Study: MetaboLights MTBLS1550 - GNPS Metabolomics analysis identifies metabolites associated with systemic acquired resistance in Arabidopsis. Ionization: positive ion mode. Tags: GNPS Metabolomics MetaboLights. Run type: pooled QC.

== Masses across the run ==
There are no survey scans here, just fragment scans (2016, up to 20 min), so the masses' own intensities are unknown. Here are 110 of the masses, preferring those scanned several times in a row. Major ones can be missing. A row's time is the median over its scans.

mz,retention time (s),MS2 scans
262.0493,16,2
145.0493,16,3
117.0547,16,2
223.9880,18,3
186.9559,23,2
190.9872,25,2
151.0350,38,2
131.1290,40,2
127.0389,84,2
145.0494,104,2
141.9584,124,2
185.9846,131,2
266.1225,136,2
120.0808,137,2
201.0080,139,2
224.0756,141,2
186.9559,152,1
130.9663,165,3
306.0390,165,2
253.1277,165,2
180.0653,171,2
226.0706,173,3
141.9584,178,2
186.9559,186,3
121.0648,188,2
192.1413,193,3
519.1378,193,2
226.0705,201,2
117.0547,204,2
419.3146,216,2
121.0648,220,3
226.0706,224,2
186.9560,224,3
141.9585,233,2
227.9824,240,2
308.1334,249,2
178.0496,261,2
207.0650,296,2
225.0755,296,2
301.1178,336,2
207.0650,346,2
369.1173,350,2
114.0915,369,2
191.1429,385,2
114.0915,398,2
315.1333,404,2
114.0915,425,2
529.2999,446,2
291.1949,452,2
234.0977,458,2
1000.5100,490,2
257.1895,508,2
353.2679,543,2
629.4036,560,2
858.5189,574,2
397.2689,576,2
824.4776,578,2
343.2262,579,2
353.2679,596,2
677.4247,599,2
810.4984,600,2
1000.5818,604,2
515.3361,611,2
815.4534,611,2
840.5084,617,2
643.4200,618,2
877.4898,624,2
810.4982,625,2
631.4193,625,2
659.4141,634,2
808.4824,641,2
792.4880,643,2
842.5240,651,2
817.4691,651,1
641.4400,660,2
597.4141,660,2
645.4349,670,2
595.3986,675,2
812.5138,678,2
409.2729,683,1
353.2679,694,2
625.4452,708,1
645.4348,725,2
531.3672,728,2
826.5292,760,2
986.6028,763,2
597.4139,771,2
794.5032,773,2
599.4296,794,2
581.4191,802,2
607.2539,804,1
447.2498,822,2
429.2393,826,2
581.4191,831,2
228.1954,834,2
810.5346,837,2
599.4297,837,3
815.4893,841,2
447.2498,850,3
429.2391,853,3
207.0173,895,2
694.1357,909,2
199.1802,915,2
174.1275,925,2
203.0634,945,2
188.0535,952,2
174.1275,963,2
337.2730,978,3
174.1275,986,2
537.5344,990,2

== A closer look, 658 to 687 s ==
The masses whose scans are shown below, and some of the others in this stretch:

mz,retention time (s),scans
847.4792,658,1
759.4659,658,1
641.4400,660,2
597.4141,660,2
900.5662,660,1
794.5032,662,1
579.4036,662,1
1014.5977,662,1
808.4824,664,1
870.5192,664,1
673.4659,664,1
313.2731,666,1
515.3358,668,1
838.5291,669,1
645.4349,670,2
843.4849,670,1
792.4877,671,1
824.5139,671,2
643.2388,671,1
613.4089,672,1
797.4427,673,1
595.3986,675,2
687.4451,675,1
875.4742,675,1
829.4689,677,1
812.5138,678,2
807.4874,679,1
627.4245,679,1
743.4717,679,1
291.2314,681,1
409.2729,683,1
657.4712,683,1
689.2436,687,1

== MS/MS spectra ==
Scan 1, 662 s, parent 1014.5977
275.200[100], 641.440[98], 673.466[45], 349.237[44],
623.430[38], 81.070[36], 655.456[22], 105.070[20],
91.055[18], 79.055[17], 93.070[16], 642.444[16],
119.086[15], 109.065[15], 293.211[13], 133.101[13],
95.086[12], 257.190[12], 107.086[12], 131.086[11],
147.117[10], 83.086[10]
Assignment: Best ion formula, uncertain: C52H88NO18+. Confidence 0.53.
Peak assignments:
  673.466: C40H65O8+
  655.456: C40H63O7+
  641.440: C39H61O7+
  623.430: C39H59O6+
  349.237: C21H33O4+
  293.211: C18H29O3+
  275.200: C18H27O2+
  257.190: C18H25O+
  147.117: C11H15+
  133.101: C10H13+
  131.086: C10H11+
  119.086: C9H11+
  109.065: C7H9O+
  107.086: C8H11+
  105.070: C8H9+
  95.086: C7H11+
  93.070: C7H9+
  91.055: C7H7+
  83.086: C6H11+
  81.070: C6H9+
  79.055: C6H7+

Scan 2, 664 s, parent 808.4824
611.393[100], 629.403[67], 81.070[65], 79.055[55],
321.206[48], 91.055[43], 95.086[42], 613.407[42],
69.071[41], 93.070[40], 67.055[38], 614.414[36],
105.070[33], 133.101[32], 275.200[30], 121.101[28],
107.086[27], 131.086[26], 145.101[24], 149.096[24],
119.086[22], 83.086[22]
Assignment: Best ion formula, uncertain: C43H70NO13+. Confidence 0.59.
Peak assignments:
  614.414: C29H60NO12+
  321.206: C19H29O4+
  149.096: C10H13O+
  145.101: C11H13+
  133.101: C10H13+
  131.086: C10H11+
  121.101: C9H13+
  119.086: C9H11+
  107.086: C8H11+
  105.070: C8H9+
  95.086: C7H11+
  93.070: C7H9+
  91.055: C7H7+
  83.086: C6H11+
  81.070: C6H9+
  79.055: C6H7+
  69.071: C5H9+
  67.055: C5H7+

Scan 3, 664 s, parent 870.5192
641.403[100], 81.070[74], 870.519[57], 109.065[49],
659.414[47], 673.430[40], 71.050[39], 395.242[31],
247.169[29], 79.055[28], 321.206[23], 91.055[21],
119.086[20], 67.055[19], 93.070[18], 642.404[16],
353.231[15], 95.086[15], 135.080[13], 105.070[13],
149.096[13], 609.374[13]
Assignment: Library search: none. No formula scored well. Fragments with one fitting formula: 149.096 C10H13O+, 119.086 C9H11+, 109.065 C7H9O+, 105.070 C8H9+, 95.086 C7H11+, 93.070 C7H9+, 91.055 C7H7+, 81.070 C6H9+, 79.055 C6H7+, 71.050 C4H7O+, 67.055 C5H7+.

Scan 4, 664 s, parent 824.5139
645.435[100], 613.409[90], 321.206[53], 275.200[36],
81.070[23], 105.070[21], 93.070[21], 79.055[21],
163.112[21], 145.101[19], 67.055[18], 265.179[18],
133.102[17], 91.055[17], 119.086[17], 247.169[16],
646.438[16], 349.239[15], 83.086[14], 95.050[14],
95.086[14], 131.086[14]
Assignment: Best ion formula, uncertain: C44H74NO13+. Confidence 0.54.
Peak assignments:
  645.435: C38H61O8+
  613.409: C37H57O7+
  349.239: C21H33O4+
  321.206: C19H29O4+
  275.200: C18H27O2+
  265.179: C16H25O3+
  247.169: C16H23O2+
  163.112: C11H15O+
  145.101: C11H13+
  133.102: C10H13+
  131.086: C10H11+
  119.086: C9H11+
  105.070: C8H9+
  95.086: C7H11+
  95.050: C6H7O+
  93.070: C7H9+
  91.055: C7H7+
  83.086: C6H11+
  81.070: C6H9+
  79.055: C6H7+
  67.055: C5H7+

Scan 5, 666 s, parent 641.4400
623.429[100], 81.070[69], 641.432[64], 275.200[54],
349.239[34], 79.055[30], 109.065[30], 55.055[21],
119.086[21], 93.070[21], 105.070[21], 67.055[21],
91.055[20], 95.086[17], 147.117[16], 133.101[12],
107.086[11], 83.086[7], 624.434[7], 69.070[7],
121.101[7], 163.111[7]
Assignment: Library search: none. No formula scored well. Fragments with one fitting formula: 147.117 C11H15+, 133.101 C10H13+, 121.101 C9H13+, 119.086 C9H11+, 109.065 C7H9O+, 107.086 C8H11+, 105.070 C8H9+, 95.086 C7H11+, 93.070 C7H9+, 91.055 C7H7+, 83.086 C6H11+, 81.070 C6H9+, 79.055 C6H7+, 69.070 C5H9+.

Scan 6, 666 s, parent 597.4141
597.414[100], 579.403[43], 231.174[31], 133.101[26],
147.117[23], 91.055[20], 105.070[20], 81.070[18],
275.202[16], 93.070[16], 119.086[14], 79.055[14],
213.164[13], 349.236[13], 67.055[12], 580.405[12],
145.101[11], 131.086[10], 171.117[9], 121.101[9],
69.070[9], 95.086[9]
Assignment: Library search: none. No formula scored well. Fragments with one fitting formula: 171.117 C13H15+, 147.117 C11H15+, 145.101 C11H13+, 133.101 C10H13+, 131.086 C10H11+, 121.101 C9H13+, 119.086 C9H11+, 105.070 C8H9+, 95.086 C7H11+, 93.070 C7H9+, 91.055 C7H7+, 81.070 C6H9+, 79.055 C6H7+, 69.070 C5H9+.

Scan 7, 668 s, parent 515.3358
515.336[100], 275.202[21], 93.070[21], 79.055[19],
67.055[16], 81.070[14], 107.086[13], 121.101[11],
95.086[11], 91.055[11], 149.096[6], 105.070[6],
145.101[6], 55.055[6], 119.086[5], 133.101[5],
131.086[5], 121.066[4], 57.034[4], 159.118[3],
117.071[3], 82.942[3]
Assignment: Best ion formula, uncertain: C31H47O6+. Confidence 0.77.
Peak assignments:
  515.336: C31H47O6+ precursor
  275.202: C18H27O2+
  159.118: C12H15+
  149.096: C10H13O+
  145.101: C11H13+
  133.101: C10H13+
  131.086: C10H11+
  121.101: C9H13+
  121.066: C8H9O+
  119.086: C9H11+
  117.071: C9H9+
  107.086: C8H11+
  105.070: C8H9+
  95.086: C7H11+
  93.070: C7H9+
  91.055: C7H7+
  81.070: C6H9+
  79.055: C6H7+
  67.055: C5H7+
  57.034: C3H5O+
  55.055: C4H7+

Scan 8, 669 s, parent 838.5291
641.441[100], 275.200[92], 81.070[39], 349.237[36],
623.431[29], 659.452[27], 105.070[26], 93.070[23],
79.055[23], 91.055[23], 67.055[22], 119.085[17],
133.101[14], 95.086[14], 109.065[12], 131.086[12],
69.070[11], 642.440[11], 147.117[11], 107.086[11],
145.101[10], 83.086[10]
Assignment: Best ion formula, uncertain: C45H76NO13+. Confidence 0.63.
Peak assignments:
  659.452: C39H63O8+
  641.441: C39H61O7+
  275.200: C18H27O2+
  147.117: C11H15+
  145.101: C11H13+
  133.101: C10H13+
  131.086: C10H11+
  119.085: C9H11+
  109.065: C7H9O+
  107.086: C8H11+
  105.070: C8H9+
  95.086: C7H11+
  93.070: C7H9+
  91.055: C7H7+
  83.086: C6H11+
  81.070: C6H9+
  79.055: C6H7+
  69.070: C5H9+
  67.055: C5H7+

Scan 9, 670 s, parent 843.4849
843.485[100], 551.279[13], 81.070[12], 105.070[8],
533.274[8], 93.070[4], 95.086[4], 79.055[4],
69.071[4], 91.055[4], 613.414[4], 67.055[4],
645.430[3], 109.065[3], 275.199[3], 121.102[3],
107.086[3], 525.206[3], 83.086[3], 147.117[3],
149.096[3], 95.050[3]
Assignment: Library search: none. No formula scored well. Fragments with one fitting formula: 149.096 C10H13O+, 147.117 C11H15+, 121.102 C9H13+, 109.065 C7H9O+, 107.086 C8H11+, 105.070 C8H9+, 95.086 C7H11+, 95.050 C6H7O+, 93.070 C7H9+, 91.055 C7H7+, 83.086 C6H11+, 81.070 C6H9+, 79.055 C6H7+, 67.055 C5H7+.

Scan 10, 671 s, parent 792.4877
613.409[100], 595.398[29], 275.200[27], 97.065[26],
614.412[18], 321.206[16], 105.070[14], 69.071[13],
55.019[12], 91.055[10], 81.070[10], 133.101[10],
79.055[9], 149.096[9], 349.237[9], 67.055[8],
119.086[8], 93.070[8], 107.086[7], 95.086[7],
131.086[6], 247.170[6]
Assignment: [M+NH4]+ of C43H66O12; a weak lead is arabidopside A, CCC=CCC1C(=O)C=CC1CCCCCCCC(=O)OCC(COC1OC(CO)C(O)C(O)C1O)OC(=O)CCCCCC1C=CC(=O)C1CC=CCC or something close to it. Confidence 0.52.
Peak assignments:
  613.409: C37H57O7+
  349.237: C21H33O4+
  321.206: C19H29O4+
  275.200: C18H27O2+
  247.170: C16H23O2+
  149.096: C10H13O+
  133.101: C10H13+
  131.086: C10H11+
  119.086: C9H11+
  107.086: C8H11+
  105.070: C8H9+
  97.065: C6H9O+
  95.086: C7H11+
  93.070: C7H9+
  91.055: C7H7+
  81.070: C6H9+
  79.055: C6H7+
  69.071: C5H9+
  67.055: C5H7+
  55.019: C3H3O+
Candidates for C43H66O12 [M+NH4]+, with the chance of each:
  arabidopside A, CCC=CCC1C(=O)C=CC1CCCCCCCC(=O)OCC(COC1OC(CO)C(O)C(O)C1O)OC(=O)CCCCCC1C=CC(=O)C1CC=CCC: 0.41
  CCC=CCC1C(=O)C=CC1CCCCCCCC(=O)OC(COC(=O)CCCCCC1C=CC(=O)C1CC=CCC)COC1OC(CO)C(O)C(O)C1O (in silico): 0.06
  none of these: 0.53

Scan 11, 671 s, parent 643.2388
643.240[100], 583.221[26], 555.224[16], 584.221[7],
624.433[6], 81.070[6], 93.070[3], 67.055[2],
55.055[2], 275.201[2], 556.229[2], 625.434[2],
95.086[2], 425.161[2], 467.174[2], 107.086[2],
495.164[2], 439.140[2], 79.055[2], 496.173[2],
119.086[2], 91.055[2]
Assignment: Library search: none. No formula scored well. Neutral losses: C2H4O2 to 583.221. Fragments with one fitting formula: 119.086 C9H11+, 95.086 C7H11+, 93.070 C7H9+, 91.055 C7H7+, 81.070 C6H9+, 67.055 C5H7+.

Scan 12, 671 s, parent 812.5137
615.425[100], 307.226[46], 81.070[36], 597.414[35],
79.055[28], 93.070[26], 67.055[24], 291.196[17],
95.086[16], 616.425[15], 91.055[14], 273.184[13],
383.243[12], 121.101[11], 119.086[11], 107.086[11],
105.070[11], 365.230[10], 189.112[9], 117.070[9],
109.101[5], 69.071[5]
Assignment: Best ion formula, uncertain: C43H74NO13+. Confidence 0.56.
Peak assignments:
  615.425: C37H59O7+
  383.243: C21H35O6+
  291.196: C18H27O3+
  189.112: C9H17O4+
  121.101: C9H13+
  119.086: C9H11+
  117.070: C9H9+
  109.101: C8H13+
  107.086: C8H11+
  105.070: C8H9+
  95.086: C7H11+
  93.070: C7H9+
  91.055: C7H7+
  81.070: C6H9+
  79.055: C6H7+
  69.071: C5H9+
  67.055: C5H7+

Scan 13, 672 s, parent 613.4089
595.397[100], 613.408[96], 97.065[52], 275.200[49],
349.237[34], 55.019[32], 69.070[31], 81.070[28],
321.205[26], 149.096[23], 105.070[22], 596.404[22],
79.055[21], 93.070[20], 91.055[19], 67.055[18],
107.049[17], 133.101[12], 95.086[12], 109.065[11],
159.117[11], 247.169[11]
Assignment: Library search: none. No formula scored well. Fragments with one fitting formula: 159.117 C12H15+, 133.101 C10H13+, 109.065 C7H9O+, 107.049 C7H7O+, 105.070 C8H9+, 97.065 C6H9O+, 95.086 C7H11+, 93.070 C7H9+, 91.055 C7H7+, 81.070 C6H9+, 69.070 C5H9+, 67.055 C5H7+.

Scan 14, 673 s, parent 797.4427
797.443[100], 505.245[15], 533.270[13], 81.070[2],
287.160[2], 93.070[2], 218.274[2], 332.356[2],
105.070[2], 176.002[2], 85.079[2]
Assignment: Comes out with scan 10, and together they fit one molecule, C43H66O12, as [M+NH4]+ there and [M+Na]+ here. The ion is then C43H66NaO12+.

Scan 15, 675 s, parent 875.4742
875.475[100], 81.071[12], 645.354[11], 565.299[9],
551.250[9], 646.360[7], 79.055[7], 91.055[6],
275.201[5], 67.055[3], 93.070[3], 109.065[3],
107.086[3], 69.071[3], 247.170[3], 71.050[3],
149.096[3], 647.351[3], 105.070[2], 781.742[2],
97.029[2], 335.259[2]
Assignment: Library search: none. No formula scored well. Fragments with one fitting formula: 149.096 C10H13O+, 109.065 C7H9O+, 105.070 C8H9+, 97.029 C5H5O2+, 93.070 C7H9+, 91.055 C7H7+, 79.055 C6H7+.

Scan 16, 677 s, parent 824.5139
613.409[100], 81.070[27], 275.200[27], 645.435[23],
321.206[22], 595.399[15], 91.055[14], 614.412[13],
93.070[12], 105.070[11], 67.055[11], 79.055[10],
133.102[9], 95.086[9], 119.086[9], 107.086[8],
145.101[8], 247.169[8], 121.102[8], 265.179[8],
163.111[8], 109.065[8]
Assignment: Best ion formula, uncertain: C44H74NO13+. Another ion of the same compound would help confirm this. Confidence 0.75.
Peak assignments:
  645.435: C38H61O8+
  613.409: C37H57O7+
  321.206: C19H29O4+
  275.200: C18H27O2+
  265.179: C16H25O3+
  247.169: C16H23O2+
  163.111: C11H15O+
  145.101: C11H13+
  133.102: C10H13+
  121.102: C9H13+
  119.086: C9H11+
  109.065: C7H9O+
  107.086: C8H11+
  105.070: C8H9+
  95.086: C7H11+
  93.070: C7H9+
  91.055: C7H7+
  81.070: C6H9+
  79.055: C6H7+
  67.055: C5H7+

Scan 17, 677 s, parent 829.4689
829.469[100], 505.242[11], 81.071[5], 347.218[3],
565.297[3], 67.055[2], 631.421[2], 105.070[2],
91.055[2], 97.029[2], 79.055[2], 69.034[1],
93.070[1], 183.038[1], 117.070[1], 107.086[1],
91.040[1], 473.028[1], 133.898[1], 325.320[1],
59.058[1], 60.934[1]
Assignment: Ion C44H70NaO13+, likely [M+Na]+ of C44H70O13; structure open. A better scan would help confirm this. Confidence 0.71.
Peak assignments:
  829.469: C44H70NaO13+ precursor
  565.297: C28H46NaO10+
  505.242: C25H38NaO9+
  117.070: C9H9+
  107.086: C8H11+
  105.070: C8H9+
  97.029: C5H5O2+
  93.070: C7H9+
  91.055: C7H7+
  91.040: C3H7O3+
  81.071: C6H9+
  79.055: C6H7+
  69.034: C4H5O+
  67.055: C5H7+

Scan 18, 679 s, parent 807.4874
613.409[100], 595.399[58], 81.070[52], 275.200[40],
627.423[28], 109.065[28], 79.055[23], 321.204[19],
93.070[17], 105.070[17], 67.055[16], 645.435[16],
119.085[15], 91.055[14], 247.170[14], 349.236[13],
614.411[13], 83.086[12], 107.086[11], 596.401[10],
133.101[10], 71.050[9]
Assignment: Appears at about the same time as scan 17, and the two masses fit one molecule, C44H70O13, as [M+Na]+ there and [M+H]+ here. That would make the ion C44H71O13+.
Peak assignments:
  645.435: C38H61O8+
  613.409: C37H57O7+
  595.399: C37H55O6+
  275.200: C18H27O2+
  247.170: C16H23O2+
  133.101: C10H13+
  119.085: C9H11+
  109.065: C7H9O+
  107.086: C8H11+
  105.070: C8H9+
  93.070: C7H9+
  91.055: C7H7+
  83.086: C6H11+
  81.070: C6H9+
  79.055: C6H7+
  71.050: C4H7O+
  67.055: C5H7+

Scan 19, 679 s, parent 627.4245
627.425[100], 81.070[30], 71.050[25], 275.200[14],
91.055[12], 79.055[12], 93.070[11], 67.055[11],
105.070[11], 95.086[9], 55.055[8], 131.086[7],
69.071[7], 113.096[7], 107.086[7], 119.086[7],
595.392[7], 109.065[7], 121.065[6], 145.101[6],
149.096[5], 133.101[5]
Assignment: Best ion formula, uncertain: C38H59O7+. Another ion of the same compound would help confirm this. Confidence 0.76.
Peak assignments:
  627.425: C38H59O7+ precursor
  275.200: C18H27O2+
  149.096: C10H13O+
  145.101: C11H13+
  133.101: C10H13+
  131.086: C10H11+
  121.065: C8H9O+
  119.086: C9H11+
  113.096: C7H13O+
  109.065: C7H9O+
  107.086: C8H11+
  105.070: C8H9+
  95.086: C7H11+
  93.070: C7H9+
  91.055: C7H7+
  81.070: C6H9+
  79.055: C6H7+
  71.050: C4H7O+
  69.071: C5H9+
  67.055: C5H7+
  55.055: C4H7+

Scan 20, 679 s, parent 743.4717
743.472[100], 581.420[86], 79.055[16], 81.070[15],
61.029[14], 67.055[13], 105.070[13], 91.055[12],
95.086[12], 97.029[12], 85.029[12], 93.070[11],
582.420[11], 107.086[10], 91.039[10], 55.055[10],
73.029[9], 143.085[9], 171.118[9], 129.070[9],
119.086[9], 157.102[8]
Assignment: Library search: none. Tentative formulas, best first: C43H67O10+ 0.59. If right, neutral C43H66O10, [M+H]+. If C43H67O10+: peaks explained: 581.420 C37H57O5+, 171.118 C13H15+, 157.102 C12H13+, 143.085 C11H11+, 129.070 C10H9+, 119.086 C9H11+, 107.086 C8H11+, 105.070 C8H9+, 97.029 C5H5O2+, 95.086 C7H11+, 93.070 C7H9+, 91.055 C7H7+, 91.039 C3H7O3+, 85.029 C4H5O2+, 81.070 C6H9+, 79.055 C6H7+, 73.029 C3H5O2+, 67.055 C5H7+, 61.029 C2H5O2+, 55.055 C4H7+. Neutral losses: C6H10O5 to 581.420.

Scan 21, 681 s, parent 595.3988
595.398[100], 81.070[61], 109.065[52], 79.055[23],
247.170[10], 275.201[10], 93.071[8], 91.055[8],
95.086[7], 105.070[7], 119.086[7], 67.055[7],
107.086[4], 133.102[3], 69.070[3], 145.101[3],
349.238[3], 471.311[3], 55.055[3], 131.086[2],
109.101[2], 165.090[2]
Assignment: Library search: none. Tentative formulas, best first: C37H55O6+ 0.79. If C37H55O6+: assigned product ions: 471.311 C29H43O5+, 349.238 C21H33O4+, 275.201 C18H27O2+, 247.170 C16H23O2+, 145.101 C11H13+, 133.102 C10H13+, 131.086 C10H11+, 119.086 C9H11+, 109.065 C7H9O+, 107.086 C8H11+, 105.070 C8H9+, 95.086 C7H11+, 93.071 C7H9+, 91.055 C7H7+, 81.070 C6H9+, 79.055 C6H7+, 69.070 C5H9+, 67.055 C5H7+, 55.055 C4H7+.

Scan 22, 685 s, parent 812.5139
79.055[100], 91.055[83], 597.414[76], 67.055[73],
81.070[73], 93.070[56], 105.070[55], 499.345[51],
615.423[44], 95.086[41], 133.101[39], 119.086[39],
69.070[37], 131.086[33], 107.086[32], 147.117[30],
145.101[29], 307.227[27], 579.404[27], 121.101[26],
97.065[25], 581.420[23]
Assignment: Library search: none. No formula scored well. Fragments with one fitting formula: 147.117 C11H15+, 145.101 C11H13+, 133.101 C10H13+, 131.086 C10H11+, 121.101 C9H13+, 119.086 C9H11+, 107.086 C8H11+, 105.070 C8H9+, 97.065 C6H9O+, 95.086 C7H11+, 93.070 C7H9+, 91.055 C7H7+, 81.070 C6H9+, 79.055 C6H7+, 69.070 C5H9+.

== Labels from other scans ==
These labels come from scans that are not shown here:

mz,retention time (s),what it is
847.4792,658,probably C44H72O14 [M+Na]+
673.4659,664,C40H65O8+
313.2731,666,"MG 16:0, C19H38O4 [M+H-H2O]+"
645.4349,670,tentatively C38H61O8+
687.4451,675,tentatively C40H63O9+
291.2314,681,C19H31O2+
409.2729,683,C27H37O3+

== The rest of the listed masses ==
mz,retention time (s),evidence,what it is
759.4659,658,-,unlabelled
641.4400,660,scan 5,unlabelled
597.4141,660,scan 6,unlabelled
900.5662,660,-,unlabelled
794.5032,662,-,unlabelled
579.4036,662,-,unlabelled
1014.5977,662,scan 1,tentatively C52H88NO18+
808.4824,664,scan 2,tentatively C43H70NO13+
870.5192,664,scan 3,unlabelled
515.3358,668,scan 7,tentatively C31H47O6+
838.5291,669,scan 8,tentatively C45H76NO13+
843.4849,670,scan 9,unlabelled
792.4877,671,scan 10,"tentatively arabidopside A or an isomer, C43H66O12 [M+NH4]+"
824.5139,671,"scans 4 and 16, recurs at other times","tentatively C44H74NO13+ (perhaps background, or a peak's tail)"
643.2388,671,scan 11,unlabelled
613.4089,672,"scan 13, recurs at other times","unlabelled (perhaps background, or a peak's tail)"
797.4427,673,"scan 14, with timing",probably [M+Na]+ of the molecule that gives 792.4877 (tentatively arabidopside A or an isomer)
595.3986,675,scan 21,unlabelled
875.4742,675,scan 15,unlabelled
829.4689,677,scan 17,probably C44H70O13 [M+Na]+
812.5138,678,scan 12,tentatively C43H74NO13+
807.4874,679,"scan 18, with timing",probably [M+H]+ of the molecule that gives 829.4689 (C44H70O13)
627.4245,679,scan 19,tentatively C38H59O7+
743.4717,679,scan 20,unlabelled
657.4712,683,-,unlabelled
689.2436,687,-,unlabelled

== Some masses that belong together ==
- At 671 s, 2 masses probably come from one molecule, tentatively arabidopside A or an isomer (C43H66O12): 792.4877 [M+NH4]+ and 797.4427 [M+Na]+.
- At 677 s, 2 masses probably come from one molecule, C44H70O13: 829.4689 [M+Na]+ and 807.4874 [M+H]+.